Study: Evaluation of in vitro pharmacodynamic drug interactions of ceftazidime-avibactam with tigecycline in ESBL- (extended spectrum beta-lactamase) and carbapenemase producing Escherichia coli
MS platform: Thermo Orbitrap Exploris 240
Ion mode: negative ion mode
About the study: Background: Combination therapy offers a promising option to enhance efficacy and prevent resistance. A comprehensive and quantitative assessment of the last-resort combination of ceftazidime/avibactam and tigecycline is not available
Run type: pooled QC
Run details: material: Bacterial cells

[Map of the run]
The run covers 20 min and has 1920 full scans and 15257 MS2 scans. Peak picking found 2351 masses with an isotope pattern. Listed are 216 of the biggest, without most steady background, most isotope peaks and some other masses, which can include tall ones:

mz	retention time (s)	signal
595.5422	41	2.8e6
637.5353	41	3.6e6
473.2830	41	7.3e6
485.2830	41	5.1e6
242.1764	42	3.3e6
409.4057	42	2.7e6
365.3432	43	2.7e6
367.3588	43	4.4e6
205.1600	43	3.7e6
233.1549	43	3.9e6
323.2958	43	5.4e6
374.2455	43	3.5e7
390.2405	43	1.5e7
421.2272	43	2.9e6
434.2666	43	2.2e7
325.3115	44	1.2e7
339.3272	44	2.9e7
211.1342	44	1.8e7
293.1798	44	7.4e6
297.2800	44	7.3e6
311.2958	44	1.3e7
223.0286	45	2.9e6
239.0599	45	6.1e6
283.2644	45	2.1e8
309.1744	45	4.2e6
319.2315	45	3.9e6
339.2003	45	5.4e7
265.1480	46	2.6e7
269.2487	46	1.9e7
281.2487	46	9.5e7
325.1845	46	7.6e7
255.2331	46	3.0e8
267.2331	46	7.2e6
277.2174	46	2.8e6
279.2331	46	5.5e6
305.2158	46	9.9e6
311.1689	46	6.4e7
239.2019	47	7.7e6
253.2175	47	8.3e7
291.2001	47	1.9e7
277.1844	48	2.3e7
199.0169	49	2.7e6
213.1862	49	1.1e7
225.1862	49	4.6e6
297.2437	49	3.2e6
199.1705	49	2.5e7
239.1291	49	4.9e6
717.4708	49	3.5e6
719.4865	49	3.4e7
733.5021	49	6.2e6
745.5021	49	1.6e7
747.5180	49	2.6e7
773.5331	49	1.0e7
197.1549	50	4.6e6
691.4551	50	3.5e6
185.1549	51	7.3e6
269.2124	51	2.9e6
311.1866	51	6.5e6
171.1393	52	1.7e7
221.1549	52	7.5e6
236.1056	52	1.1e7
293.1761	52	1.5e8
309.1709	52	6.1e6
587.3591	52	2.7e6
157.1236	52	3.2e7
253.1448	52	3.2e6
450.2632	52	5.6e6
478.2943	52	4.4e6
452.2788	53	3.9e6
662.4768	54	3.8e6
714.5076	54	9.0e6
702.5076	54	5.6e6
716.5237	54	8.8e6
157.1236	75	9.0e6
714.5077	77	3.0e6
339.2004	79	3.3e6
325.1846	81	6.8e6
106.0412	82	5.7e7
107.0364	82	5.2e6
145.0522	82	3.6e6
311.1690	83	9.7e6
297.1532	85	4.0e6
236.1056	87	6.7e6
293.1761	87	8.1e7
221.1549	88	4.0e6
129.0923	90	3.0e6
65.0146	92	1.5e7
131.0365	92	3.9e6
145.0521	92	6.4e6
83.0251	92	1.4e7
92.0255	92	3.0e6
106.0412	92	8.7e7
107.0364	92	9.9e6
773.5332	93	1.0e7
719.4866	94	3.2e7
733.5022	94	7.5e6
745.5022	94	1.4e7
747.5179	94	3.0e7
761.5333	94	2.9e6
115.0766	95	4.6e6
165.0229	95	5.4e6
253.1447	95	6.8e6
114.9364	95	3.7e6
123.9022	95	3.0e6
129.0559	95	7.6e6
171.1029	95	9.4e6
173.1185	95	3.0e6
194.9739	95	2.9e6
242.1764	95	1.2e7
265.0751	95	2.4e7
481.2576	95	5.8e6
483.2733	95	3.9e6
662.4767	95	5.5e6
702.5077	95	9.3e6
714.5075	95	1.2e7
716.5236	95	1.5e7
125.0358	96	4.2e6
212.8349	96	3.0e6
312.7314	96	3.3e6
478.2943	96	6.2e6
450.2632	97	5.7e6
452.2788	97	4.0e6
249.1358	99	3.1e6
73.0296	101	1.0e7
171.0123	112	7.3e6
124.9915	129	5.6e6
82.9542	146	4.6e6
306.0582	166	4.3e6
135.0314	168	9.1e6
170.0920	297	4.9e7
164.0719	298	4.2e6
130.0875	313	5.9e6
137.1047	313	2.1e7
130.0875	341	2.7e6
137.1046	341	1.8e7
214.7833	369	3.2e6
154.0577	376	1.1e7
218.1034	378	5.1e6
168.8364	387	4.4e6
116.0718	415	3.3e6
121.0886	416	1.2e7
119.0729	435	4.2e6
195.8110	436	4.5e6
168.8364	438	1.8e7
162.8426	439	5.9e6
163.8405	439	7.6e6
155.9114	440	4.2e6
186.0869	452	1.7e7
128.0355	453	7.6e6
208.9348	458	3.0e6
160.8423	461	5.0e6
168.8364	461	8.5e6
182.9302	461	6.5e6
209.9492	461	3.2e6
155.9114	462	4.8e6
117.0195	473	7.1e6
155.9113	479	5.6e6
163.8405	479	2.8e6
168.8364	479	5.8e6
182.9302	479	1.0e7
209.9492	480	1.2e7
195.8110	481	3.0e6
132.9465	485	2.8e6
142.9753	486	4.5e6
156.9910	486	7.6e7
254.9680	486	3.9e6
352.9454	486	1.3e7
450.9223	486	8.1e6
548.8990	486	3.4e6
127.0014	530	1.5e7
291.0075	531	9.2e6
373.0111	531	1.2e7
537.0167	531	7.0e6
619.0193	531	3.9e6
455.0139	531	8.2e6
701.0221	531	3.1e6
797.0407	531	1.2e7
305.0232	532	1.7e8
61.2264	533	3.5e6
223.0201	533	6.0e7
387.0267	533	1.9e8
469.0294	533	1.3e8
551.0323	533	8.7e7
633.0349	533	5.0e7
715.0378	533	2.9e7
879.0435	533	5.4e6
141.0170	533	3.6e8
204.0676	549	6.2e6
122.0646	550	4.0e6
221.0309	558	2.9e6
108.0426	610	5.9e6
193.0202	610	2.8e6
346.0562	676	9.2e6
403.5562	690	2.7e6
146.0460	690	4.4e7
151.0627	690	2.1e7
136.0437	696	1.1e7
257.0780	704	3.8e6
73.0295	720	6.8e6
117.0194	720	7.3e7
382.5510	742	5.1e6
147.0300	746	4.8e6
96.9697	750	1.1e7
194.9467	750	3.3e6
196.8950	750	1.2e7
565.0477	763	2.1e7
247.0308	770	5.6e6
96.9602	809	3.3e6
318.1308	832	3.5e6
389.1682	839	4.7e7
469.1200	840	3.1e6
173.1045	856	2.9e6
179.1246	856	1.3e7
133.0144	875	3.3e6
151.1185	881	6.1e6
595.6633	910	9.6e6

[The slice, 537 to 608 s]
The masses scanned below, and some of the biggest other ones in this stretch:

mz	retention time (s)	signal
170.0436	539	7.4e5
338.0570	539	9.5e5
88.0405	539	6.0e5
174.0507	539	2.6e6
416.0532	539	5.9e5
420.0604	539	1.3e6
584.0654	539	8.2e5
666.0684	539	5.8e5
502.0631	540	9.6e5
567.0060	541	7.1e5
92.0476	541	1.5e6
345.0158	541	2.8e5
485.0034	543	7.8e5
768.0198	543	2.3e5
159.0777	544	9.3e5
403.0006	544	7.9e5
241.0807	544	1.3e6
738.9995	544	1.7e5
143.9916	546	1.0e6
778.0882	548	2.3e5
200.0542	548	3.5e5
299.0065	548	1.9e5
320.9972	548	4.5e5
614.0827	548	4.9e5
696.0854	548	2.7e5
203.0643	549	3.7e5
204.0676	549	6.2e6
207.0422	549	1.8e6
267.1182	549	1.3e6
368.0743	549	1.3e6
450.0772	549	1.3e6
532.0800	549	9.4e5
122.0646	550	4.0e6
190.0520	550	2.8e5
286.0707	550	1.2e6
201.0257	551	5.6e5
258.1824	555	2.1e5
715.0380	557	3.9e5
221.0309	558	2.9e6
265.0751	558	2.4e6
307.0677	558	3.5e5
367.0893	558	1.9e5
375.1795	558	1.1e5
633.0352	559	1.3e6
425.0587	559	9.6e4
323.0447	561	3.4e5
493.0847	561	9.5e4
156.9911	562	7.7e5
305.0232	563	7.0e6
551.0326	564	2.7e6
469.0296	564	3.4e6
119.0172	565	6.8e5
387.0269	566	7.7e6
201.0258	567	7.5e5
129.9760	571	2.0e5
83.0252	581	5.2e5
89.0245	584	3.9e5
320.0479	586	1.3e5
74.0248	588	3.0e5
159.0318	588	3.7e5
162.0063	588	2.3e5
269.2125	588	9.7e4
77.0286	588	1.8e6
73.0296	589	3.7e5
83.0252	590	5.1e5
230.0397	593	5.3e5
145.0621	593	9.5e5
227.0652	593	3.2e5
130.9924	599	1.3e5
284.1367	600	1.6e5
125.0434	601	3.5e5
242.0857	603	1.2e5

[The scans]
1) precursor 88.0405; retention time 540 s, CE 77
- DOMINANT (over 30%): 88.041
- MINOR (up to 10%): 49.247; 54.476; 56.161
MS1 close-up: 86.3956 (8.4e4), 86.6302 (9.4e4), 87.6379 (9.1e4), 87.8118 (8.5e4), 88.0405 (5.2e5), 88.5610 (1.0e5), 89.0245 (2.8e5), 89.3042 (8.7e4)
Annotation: Ion formula C3H6NO2-; adduct and structure open. A better scan would help confirm this.

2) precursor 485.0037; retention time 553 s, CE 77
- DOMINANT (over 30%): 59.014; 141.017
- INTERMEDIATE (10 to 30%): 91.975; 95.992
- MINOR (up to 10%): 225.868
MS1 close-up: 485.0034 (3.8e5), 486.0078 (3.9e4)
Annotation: Likely salt cluster ion: C12H18O12Na4K-. A better scan would help confirm this. Estimated probability 0.80.

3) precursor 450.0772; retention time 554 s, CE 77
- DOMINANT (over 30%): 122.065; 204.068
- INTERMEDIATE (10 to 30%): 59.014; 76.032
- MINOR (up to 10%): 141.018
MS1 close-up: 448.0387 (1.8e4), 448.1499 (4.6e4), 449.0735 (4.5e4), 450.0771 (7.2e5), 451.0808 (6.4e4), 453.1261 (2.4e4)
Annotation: Formula candidates: C22H16N3O6S- 0.27; C25H15F3NO2S- 0.17. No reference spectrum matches.

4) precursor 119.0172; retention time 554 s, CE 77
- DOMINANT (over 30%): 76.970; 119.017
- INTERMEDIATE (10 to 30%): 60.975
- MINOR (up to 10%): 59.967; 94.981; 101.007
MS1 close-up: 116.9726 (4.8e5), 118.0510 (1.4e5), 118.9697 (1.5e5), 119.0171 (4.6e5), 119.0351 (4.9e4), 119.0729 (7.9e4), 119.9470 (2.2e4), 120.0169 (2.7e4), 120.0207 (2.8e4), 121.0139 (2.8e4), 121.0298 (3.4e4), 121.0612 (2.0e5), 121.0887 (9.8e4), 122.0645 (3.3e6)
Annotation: Ion formula probably C4H7O2S-. Estimated probability 0.51. Class: Sulfonyls.
Fragment ions: 60.975 CHOS-; 76.970 CHO2S-; 101.007 C4H5OS-; 119.017 precursor

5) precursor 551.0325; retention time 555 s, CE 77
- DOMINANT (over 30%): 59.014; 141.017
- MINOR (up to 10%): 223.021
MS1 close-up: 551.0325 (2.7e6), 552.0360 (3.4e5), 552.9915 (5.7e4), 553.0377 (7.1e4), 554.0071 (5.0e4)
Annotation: Likely salt cluster ion: C14H21O14Na6-. Estimated probability 0.94.

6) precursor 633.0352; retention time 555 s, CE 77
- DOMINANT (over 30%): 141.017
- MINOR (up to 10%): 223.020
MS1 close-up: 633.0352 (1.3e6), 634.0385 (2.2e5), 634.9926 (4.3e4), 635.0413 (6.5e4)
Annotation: Likely salt cluster ion: C16H24O16Na7-. Estimated probability 0.73.

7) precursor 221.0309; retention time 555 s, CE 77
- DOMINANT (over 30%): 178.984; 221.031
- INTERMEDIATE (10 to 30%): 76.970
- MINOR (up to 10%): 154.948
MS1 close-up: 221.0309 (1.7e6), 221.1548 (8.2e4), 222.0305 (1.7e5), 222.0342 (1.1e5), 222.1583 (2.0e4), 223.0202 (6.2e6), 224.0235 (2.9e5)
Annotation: Likely inorganic or metal-containing ion. Estimated probability 0.80.

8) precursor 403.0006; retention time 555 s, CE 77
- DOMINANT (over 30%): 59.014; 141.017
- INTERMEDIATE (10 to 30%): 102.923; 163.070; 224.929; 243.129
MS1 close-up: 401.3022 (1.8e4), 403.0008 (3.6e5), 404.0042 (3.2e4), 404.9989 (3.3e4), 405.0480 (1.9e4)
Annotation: Likely salt cluster ion: C10H15O10Na3K-. Estimated probability 0.97.

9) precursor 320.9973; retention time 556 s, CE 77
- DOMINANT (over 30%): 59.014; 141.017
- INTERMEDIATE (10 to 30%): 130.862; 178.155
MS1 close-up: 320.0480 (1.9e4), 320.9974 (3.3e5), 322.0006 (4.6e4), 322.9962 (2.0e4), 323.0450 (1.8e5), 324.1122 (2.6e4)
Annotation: Likely salt cluster ion: C8H12O8Na2K-. A better scan would help confirm this. Estimated probability 0.95.

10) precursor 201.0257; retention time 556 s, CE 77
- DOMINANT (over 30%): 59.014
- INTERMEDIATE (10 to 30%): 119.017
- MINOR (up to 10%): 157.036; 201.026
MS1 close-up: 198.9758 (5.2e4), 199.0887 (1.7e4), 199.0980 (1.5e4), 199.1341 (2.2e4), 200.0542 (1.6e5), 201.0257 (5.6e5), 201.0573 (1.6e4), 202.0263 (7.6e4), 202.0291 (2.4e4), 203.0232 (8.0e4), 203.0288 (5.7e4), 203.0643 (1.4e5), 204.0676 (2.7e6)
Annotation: Formula candidates: C5H13O4S2- 0.25. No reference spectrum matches.

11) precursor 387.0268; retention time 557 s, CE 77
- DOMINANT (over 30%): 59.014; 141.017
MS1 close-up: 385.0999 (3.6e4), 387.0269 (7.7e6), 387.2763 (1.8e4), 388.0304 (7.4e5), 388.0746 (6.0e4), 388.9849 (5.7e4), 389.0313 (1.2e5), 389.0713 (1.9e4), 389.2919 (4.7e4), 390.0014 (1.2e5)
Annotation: Likely salt cluster ion: C10H15O10Na4-. Estimated probability 0.95.

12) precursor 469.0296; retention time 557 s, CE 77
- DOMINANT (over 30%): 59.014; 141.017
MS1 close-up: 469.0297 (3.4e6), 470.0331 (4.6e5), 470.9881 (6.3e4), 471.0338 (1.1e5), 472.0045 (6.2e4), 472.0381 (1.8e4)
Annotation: Likely salt cluster ion: C12H18O12Na5-. Estimated probability 0.92.

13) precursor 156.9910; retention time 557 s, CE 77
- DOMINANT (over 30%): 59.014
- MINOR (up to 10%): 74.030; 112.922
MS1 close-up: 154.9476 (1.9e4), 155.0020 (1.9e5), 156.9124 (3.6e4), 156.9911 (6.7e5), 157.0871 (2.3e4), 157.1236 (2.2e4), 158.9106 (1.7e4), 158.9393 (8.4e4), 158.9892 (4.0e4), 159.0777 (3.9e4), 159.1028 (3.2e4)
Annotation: Precursor loses H3PO4 to 59.014. No confident formula. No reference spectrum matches.

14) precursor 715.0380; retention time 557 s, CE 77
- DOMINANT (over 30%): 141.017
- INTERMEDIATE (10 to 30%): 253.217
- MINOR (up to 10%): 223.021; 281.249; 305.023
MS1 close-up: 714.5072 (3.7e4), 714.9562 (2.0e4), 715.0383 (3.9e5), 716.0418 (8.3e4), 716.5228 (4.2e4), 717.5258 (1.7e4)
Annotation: Likely salt cluster ion: C18H27O18Na8-. Estimated probability 0.65.

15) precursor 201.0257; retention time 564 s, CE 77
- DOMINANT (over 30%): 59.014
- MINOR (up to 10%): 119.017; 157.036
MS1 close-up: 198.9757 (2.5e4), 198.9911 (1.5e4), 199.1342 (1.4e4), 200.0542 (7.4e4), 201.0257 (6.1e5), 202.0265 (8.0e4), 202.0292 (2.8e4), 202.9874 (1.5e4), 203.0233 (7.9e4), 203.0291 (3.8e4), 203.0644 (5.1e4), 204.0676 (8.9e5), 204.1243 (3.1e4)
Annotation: Formula candidates: C5H13O4S2- 0.21. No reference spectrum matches.

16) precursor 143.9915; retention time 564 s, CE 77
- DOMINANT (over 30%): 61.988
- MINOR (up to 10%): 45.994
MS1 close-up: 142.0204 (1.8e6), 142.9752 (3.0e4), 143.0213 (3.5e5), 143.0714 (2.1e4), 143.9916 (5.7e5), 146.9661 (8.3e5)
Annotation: Likely salt cluster ion: C2H3NO5Na-. A better scan would help confirm this. Estimated probability 0.95.

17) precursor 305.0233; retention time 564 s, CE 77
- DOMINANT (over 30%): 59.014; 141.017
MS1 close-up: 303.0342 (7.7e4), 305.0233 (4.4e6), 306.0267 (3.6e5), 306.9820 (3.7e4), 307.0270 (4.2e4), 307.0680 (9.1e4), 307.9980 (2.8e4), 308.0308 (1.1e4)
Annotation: Likely salt cluster ion: C8H12O8Na3-. A better scan would help confirm this. Estimated probability 0.95.

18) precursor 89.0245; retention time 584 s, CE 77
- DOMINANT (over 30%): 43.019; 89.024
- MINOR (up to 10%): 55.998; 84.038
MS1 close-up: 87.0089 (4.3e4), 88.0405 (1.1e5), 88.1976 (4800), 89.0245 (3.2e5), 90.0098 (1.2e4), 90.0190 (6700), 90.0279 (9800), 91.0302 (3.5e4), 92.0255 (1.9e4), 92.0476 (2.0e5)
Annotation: Ion formula C3H5O3-; adduct and structure open. Estimated probability 1.00.
Fragment ions: 43.019 C2H3O-; 89.024 precursor

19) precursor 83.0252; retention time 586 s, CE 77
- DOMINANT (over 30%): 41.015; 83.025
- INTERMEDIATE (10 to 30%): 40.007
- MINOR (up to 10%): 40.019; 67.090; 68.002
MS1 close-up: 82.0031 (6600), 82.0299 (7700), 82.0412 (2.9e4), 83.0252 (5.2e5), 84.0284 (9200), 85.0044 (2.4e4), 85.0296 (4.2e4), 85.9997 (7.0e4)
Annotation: Ion C3H3N2O-, likely [M-H]- of C3H4N2O; structure open. Estimated probability 0.98.
Ranked candidates for C3H4N2O [M-H]-: N-cyanoacetamide, CC(=O)NC#N (43%); other (57%)
Fragment ions: 40.019 C2H2N-; 68.002 C2N2O-•; 83.025 precursor

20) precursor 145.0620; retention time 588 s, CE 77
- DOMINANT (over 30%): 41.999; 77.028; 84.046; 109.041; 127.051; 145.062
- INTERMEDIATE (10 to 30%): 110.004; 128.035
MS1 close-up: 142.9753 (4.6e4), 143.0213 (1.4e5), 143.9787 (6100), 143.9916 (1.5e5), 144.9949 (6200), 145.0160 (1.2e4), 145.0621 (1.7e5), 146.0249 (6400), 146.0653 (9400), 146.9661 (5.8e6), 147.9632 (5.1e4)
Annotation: Ion formula C5H9N2O3-; adduct and structure open. Estimated probability 1.00.
Fragment ions: 41.999 CNO-; 84.046 C4H6NO-; 109.041 C5H5N2O-; 127.051 C5H7N2O2-; 128.035 C5H6NO3-; 145.062 precursor

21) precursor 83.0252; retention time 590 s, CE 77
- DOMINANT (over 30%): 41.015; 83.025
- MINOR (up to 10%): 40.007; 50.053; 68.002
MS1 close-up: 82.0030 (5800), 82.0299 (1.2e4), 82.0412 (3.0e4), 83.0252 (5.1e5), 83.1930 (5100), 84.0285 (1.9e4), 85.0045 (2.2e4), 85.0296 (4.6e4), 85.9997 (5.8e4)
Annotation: Ion C3H3N2O-, likely [M-H]- of C3H4N2O; structure open. Estimated probability 0.99.
Ranked candidates for C3H4N2O [M-H]-: N-cyanoacetamide, CC(=O)NC#N (43%); other (57%)
Fragment ions: 68.002 C2N2O-•; 83.025 precursor

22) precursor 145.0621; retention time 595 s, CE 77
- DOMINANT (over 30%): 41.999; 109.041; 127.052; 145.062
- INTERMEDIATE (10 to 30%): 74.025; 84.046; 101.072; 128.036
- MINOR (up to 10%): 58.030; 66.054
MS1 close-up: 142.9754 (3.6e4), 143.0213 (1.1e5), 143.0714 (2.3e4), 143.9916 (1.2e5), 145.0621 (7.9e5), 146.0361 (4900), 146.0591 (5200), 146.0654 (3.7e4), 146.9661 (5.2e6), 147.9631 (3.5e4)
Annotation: Ion formula C5H9N2O3-; adduct and structure open. Estimated probability 1.00. Class: Carboxylic acids and derivatives.
Fragment ions: 41.999 CNO-; 58.030 C2H4NO-; 74.025 C2H4NO2-; 84.046 C4H6NO-; 101.072 C4H9N2O-; 109.041 C5H5N2O-; 127.052 C5H7N2O2-; 128.036 C5H6NO3-; 145.062 precursor

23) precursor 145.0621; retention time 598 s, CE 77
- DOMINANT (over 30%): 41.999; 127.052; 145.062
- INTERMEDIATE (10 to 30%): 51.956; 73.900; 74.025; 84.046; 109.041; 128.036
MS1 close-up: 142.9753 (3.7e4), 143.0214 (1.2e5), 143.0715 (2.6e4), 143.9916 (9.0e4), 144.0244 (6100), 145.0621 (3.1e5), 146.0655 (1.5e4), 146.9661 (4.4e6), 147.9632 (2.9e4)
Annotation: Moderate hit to Glutamine, N=C(O)CCC(N)C(=O)O; C5H10N2O3 as [M-H]-. The formula is firmer than the structure. The spectrum does not separate it from Ala-gly (CC(N)C(O)=NCC(=O)O).
Fragment ions: 74.025 C2H4NO2-; 84.046 C4H6NO-; 109.041 C5H5N2O-; 127.052 C5H7N2O2-; 128.036 C5H6NO3-; 145.062 precursor

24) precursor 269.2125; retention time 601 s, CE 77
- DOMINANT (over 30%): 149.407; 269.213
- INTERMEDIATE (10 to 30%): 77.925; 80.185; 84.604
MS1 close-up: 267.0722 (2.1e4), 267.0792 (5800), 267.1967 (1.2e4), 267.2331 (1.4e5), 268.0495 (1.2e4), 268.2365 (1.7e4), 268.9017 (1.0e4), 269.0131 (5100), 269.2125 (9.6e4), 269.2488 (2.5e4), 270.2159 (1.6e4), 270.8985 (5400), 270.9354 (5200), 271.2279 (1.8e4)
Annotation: Ion formula C16H29O3-; adduct and structure open. May be an in-source fragment.

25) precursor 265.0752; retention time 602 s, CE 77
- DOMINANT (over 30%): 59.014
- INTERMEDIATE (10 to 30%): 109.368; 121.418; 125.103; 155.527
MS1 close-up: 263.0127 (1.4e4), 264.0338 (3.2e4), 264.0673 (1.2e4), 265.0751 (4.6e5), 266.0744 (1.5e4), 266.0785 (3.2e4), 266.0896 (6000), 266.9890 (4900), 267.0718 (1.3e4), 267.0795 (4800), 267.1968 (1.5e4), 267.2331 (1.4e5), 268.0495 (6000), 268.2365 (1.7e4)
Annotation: Ion formula C10H17O6S-; adduct and structure open. A better scan would help confirm this. Estimated probability 0.91.
Fragment ions: 59.014 C2H3O2-

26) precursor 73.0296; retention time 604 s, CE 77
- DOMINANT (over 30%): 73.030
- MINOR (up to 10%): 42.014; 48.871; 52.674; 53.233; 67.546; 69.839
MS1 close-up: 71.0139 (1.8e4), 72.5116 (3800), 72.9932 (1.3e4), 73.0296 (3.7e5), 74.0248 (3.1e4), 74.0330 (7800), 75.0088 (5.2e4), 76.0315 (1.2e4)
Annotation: Ion formula probably C3H5O2-. A better scan would help confirm this.

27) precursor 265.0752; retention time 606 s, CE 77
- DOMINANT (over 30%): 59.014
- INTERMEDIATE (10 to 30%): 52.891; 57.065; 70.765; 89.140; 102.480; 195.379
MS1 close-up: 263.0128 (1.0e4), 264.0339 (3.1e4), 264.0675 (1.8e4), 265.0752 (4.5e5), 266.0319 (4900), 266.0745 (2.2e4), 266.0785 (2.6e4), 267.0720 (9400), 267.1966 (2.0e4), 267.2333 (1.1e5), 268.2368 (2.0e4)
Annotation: Ion formula C10H17O6S-; adduct and structure open. A better scan would help confirm this. Much of the strong signal is not assigned to this ion.

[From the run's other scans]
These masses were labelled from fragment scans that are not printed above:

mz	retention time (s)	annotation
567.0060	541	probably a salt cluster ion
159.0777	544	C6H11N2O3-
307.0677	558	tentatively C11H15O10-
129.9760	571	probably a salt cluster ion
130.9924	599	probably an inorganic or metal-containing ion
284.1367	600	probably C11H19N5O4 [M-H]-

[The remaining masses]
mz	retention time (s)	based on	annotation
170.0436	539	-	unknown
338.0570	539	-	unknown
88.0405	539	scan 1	probably C3H6NO2-
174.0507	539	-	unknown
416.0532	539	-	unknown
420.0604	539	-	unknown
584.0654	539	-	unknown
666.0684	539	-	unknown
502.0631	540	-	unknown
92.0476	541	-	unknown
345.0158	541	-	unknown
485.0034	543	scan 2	probably a salt cluster ion
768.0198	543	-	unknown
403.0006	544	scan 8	probably a salt cluster ion
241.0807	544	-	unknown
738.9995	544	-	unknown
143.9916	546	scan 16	probably a salt cluster ion
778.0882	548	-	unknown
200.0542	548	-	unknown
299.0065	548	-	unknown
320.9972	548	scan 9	probably a salt cluster ion
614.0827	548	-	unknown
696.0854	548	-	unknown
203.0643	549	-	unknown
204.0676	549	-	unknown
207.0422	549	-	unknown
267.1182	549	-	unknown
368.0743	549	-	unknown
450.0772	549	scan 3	unknown
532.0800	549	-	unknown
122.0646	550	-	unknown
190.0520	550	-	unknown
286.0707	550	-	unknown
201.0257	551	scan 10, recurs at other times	unknown (perhaps background, or a peak's tail)
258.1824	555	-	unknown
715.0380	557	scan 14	probably a salt cluster ion
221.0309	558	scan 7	probably an inorganic or metal-containing ion
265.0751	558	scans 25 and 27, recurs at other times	probably C10H17O6S- (perhaps background, or a peak's tail)
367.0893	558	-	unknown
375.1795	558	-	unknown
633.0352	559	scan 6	probably a salt cluster ion
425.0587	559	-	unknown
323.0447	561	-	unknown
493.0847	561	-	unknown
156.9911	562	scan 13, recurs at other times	unknown (perhaps background, or a peak's tail)
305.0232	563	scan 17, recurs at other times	probably a salt cluster ion (perhaps background, or a peak's tail)
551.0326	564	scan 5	probably a salt cluster ion
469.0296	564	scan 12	probably a salt cluster ion
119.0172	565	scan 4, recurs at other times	tentatively C4H7O2S- (perhaps background, or a peak's tail)
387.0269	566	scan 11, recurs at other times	probably a salt cluster ion (perhaps background, or a peak's tail)
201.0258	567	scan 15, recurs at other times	unknown (perhaps background, or a peak's tail)
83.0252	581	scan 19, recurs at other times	probably C3H4N2O [M-H]- (perhaps background, or a peak's tail)
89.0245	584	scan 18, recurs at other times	C3H5O3- (perhaps background, or a peak's tail)
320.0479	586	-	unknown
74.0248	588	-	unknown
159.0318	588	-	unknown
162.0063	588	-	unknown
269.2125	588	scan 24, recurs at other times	probably C16H29O3- (perhaps background, or a peak's tail)
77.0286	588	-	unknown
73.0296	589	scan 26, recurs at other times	tentatively C3H5O2- (perhaps background, or a peak's tail)
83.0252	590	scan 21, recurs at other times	probably C3H4N2O [M-H]- (perhaps background, or a peak's tail)
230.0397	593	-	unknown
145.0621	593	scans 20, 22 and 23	tentatively Glutamine or an isomer, C5H10N2O3 [M-H]-
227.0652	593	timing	probably [M-H+CH3COONa]- of the molecule that gives 145.0621 (tentatively Glutamine or an isomer)
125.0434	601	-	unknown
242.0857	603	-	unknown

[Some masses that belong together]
- At 593 s, 2 masses probably come from one molecule, tentatively Glutamine or an isomer (C5H10N2O3): 145.0621 [M-H]- and 227.0652 [M-H+CH3COONa]-.